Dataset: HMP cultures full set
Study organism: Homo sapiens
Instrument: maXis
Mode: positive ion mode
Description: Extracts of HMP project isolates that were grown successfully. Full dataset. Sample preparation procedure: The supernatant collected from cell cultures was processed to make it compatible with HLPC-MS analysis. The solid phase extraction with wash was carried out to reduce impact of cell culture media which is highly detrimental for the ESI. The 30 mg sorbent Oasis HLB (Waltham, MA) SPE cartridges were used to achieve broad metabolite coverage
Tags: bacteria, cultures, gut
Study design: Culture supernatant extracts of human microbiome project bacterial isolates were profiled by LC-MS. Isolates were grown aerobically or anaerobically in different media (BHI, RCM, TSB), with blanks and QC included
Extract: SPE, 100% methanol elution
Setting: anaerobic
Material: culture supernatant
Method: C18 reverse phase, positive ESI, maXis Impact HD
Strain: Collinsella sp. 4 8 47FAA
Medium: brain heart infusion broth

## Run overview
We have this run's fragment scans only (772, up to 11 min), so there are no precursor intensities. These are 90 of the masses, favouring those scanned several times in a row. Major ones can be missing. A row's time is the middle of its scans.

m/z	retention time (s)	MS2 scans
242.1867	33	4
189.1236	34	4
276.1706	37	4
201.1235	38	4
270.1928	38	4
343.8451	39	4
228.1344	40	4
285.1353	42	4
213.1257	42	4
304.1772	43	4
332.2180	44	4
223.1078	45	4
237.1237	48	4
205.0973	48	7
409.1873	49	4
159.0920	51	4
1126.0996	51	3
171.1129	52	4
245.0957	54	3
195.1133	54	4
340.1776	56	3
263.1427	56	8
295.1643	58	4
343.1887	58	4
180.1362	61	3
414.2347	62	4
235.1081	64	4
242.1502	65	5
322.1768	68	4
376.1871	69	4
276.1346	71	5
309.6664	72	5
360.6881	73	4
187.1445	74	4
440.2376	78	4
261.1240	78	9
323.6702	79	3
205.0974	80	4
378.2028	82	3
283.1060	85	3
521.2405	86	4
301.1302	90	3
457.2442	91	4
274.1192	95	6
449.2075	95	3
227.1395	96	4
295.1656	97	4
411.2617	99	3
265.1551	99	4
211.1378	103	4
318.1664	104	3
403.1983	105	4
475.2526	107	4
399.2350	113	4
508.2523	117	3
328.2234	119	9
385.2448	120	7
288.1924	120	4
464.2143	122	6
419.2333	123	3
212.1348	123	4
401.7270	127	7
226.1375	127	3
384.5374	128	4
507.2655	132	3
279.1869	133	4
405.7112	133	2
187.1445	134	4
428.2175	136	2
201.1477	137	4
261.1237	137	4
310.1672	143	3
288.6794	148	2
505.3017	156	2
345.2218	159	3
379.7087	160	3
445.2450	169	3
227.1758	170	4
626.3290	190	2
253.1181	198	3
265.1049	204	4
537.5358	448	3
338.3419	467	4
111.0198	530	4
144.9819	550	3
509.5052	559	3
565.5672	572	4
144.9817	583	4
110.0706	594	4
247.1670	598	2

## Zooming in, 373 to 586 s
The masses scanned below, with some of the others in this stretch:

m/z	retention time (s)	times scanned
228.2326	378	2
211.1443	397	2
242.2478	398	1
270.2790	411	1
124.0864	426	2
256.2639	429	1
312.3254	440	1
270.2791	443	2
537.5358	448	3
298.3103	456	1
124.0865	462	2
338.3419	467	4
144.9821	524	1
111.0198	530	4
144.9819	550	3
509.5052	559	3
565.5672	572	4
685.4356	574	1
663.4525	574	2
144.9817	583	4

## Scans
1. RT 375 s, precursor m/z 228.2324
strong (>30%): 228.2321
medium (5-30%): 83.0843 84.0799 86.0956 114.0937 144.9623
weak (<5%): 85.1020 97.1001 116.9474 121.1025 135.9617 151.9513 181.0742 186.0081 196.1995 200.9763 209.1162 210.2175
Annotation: Ion C14H30NO+, likely [M+H]+ of C14H29NO; structure open.

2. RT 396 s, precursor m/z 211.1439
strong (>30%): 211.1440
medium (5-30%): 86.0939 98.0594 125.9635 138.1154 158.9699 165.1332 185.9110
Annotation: Ion C11H19N2O2+, likely [M+H]+ of C11H18N2O2; structure open.

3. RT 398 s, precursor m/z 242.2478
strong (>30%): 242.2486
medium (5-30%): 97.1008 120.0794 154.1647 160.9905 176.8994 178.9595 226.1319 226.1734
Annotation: Best ion formula, uncertain: C15H32NO+.

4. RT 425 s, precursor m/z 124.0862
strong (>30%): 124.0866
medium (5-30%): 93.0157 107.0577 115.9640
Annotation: The ion is C6H10N3+. A better scan would help confirm this.

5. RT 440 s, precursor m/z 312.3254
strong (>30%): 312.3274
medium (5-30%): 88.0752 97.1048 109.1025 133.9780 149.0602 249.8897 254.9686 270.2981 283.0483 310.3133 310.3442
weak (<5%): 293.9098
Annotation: The ion is C20H42NO+. A better scan would help confirm this.

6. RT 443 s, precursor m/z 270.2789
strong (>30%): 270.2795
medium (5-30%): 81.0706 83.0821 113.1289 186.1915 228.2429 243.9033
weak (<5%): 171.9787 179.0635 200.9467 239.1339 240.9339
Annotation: Best ion formula, uncertain: C17H36NO+.

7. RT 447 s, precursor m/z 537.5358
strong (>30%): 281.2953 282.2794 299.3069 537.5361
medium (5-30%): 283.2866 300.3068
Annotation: Tentatively N-[2-(hexadecanoylamino)ethyl]hexadecanamide, CCCCCCCCCCCCCCCC(=O)NCCNC(=O)CCCCCCCCCCCCCCC or a related isomer (C34H68N2O2, [M+H]+). Likely class: Fatty Acyls.
Assigned peaks:
- 281.2953: C18H37N2+
- 282.2794: C18H36NO+
- 299.3069: C18H39N2O+
- 537.5361: C34H69N2O2+ precursor

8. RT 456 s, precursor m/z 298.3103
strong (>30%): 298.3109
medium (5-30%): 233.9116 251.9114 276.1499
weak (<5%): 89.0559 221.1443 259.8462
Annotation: The ion is C19H40NO+.

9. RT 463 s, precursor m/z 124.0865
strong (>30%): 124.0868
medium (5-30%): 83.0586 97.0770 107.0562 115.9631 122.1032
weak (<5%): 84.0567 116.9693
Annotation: The ion is C6H10N3+. A better scan would help confirm this.

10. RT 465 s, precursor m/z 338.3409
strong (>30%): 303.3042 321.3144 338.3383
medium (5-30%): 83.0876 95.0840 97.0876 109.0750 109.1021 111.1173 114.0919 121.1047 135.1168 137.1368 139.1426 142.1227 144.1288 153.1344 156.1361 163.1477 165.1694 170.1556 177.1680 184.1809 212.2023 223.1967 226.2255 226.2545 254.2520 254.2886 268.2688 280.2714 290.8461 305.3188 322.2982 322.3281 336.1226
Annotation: Probably FA 22:1 amide, C22H43NO, as [M+H]+.

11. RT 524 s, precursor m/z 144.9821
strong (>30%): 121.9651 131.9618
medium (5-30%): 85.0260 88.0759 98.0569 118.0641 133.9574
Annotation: Best ion formula, uncertain: C5H2N2NaS+. A better scan would help confirm this. Some main peaks are unassigned, so the spectrum may be mixed.

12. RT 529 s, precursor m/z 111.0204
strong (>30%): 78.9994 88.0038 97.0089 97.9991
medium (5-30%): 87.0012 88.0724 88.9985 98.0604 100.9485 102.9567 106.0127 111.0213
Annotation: Best ion formula, uncertain: C2H8O3P+. A better scan would help confirm this. Some main peaks are unassigned, so the spectrum may be mixed.

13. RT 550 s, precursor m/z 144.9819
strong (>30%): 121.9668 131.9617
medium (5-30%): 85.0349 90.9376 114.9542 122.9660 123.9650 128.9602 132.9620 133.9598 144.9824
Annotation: Likely inorganic or metal-containing ion.

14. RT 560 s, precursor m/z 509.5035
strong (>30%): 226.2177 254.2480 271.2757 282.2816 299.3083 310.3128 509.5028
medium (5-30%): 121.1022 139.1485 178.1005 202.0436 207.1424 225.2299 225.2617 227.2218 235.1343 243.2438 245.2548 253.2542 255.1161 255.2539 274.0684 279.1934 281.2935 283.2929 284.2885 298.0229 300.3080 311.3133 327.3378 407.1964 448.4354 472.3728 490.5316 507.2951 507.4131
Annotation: Best ion formula, uncertain: C32H65N2O2+. A better scan would help confirm this.

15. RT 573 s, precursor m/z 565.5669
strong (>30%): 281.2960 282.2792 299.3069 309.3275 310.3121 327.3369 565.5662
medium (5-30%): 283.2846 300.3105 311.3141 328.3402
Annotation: The ion is C36H73N2O2+.
Assigned peaks:
- 281.2960: C18H37N2+
- 282.2792: C18H36NO+
- 299.3069: C18H39N2O+
- 309.3275: C20H41N2+
- 327.3369: C20H43N2O+
- 565.5662: C36H73N2O2+ precursor

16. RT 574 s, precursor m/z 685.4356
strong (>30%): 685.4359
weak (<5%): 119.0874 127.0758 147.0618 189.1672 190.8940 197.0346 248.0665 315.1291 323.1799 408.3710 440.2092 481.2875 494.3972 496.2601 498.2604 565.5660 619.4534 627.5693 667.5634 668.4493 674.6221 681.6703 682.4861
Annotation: Best ion formula, uncertain: C42H63NaO4P+. A better scan would help confirm this.

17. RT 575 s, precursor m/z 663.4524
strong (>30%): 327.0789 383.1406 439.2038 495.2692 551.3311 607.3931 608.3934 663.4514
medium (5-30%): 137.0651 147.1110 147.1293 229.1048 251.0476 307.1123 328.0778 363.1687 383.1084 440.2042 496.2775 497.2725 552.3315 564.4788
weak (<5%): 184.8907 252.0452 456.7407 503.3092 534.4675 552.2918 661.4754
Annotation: Likely Tris(2,4-di-tert-butylphenyl)phosphate, CC(C)(C)c1ccc(OP(=O)(Oc2ccc(C(C)(C)C)cc2C(C)(C)C)Oc2ccc(C(C)(C)C)cc2C(C)(C)C)c(C(C)(C)C)c1 (C42H63O4P, [M+H]+).
Assigned peaks:
- 307.1123: C23H15O+
- 363.1687: C20H28O4P+
- 383.1406: C22H24O4P+
- 439.2038: C26H32O4P+
- 551.3311: C34H48O4P+ loss of C8H16
- 607.3931: C38H56O4P+ loss of C4H8
- 608.3934: C38H57O4P+•
- 663.4514: C42H64O4P+ precursor
Possible structures for C42H63O4P [M+H]+ (probability):
- Tris(2,4-di-tert-butylphenyl)phosphate, CC(C)(C)c1ccc(OP(=O)(Oc2ccc(C(C)(C)C)cc2C(C)(C)C)Oc2ccc(C(C)(C)C)cc2C(C)(C)C)c(C(C)(C)C)c1: 0.77
- none of these: 0.23

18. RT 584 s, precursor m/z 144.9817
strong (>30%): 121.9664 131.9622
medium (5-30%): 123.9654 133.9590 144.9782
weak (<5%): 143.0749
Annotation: Likely inorganic or metal-containing ion.

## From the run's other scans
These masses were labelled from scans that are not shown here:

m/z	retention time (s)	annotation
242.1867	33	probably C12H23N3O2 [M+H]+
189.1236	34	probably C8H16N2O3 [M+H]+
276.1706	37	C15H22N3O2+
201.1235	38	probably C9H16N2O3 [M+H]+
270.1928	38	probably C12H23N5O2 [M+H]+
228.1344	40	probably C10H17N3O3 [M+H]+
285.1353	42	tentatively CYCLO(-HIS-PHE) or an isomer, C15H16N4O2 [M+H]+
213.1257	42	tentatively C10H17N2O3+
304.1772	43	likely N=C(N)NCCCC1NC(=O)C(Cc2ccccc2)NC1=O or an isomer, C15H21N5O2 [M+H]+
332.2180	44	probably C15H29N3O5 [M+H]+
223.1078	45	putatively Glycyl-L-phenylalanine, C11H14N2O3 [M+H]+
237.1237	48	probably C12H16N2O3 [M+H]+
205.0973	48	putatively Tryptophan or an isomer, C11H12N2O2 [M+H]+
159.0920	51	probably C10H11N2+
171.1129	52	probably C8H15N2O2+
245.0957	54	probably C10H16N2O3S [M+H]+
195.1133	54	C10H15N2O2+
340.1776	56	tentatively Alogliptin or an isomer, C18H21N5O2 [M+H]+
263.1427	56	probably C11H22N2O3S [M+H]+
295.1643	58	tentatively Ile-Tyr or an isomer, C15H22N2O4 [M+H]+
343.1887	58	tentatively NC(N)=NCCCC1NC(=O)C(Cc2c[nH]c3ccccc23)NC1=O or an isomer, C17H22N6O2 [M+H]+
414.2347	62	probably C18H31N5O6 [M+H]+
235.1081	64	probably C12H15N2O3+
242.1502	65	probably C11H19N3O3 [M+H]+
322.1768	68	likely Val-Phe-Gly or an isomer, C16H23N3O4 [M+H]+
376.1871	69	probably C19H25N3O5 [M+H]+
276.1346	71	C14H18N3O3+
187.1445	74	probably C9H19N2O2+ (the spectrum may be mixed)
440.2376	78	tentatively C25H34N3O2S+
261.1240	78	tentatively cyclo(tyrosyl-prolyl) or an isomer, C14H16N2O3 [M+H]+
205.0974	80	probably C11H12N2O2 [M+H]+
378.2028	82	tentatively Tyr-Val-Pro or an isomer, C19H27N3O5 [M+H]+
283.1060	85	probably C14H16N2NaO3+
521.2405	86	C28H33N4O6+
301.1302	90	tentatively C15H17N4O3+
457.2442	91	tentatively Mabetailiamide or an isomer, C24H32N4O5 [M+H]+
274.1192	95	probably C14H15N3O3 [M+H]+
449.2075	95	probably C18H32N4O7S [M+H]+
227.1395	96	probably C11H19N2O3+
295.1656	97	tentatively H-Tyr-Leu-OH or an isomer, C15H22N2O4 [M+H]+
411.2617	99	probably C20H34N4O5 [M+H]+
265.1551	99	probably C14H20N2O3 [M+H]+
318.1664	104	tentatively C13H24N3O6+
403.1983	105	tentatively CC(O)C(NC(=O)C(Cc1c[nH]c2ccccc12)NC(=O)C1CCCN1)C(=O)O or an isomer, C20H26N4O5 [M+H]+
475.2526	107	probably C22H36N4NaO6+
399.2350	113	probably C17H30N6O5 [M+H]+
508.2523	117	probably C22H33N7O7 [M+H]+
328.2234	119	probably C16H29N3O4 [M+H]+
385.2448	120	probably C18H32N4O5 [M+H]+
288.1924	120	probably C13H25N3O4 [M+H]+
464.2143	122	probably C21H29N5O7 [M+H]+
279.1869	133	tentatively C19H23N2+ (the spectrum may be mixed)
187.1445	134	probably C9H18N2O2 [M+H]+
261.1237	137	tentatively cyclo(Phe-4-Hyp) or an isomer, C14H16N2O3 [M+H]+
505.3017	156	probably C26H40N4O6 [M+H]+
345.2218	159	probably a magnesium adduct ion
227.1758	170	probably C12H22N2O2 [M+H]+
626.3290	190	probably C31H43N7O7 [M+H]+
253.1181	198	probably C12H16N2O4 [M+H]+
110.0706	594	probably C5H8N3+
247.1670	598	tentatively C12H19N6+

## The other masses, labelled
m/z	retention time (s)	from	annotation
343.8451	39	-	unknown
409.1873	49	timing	probably [2M+H]+ of the molecule that gives 205.0973 (putatively Tryptophan or an isomer)
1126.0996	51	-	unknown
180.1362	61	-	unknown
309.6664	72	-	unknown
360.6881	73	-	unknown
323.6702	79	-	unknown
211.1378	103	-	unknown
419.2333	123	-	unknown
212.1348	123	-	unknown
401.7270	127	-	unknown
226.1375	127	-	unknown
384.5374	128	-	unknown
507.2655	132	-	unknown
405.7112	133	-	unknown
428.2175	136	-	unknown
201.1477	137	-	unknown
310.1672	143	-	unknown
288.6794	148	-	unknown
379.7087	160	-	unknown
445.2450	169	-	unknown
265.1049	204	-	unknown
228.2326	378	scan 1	probably C14H29NO [M+H]+
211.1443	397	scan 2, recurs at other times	probably C11H18N2O2 [M+H]+ (perhaps background, or a peak's tail)
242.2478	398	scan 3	tentatively C15H32NO+
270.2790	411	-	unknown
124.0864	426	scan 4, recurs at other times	probably C6H10N3+ (perhaps background, or a peak's tail)
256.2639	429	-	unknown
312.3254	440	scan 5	probably C20H42NO+
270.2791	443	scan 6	tentatively C17H36NO+
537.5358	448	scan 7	tentatively N-[2-(hexadecanoylamino)ethyl]hexadecanamide or an isomer, C34H68N2O2 [M+H]+, usually a lab contaminant
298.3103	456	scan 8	probably C19H40NO+
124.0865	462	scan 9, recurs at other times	probably C6H10N3+ (perhaps background, or a peak's tail)
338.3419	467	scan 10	likely FA 22:1 amide, C22H43NO [M+H]+, usually a lab contaminant
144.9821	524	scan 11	tentatively C5H2N2NaS+ (the spectrum may be mixed)
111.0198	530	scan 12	tentatively C2H8O3P+ (the spectrum may be mixed)
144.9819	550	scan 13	probably an inorganic or metal-containing ion
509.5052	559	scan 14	tentatively C32H65N2O2+
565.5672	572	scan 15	C36H73N2O2+
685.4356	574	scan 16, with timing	probably [M+Na]+ of the molecule that gives 663.4525 (likely Tris(2,4-di-tert-butylphenyl)phosphate), usually a lab contaminant
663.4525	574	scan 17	likely Tris(2,4-di-tert-butylphenyl)phosphate, C42H63O4P [M+H]+, usually a lab contaminant
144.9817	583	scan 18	probably an inorganic or metal-containing ion

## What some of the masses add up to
- At 48 s, 2 masses probably come from one molecule, putatively Tryptophan or an isomer (C11H12N2O2): 205.0973 [M+H]+ and 409.1873 [2M+H]+.
- At 574 s, 2 masses probably come from one molecule, likely Tris(2,4-di-tert-butylphenyl)phosphate (C42H63O4P), usually a lab contaminant: 663.4525 [M+H]+ and 685.4356 [M+Na]+.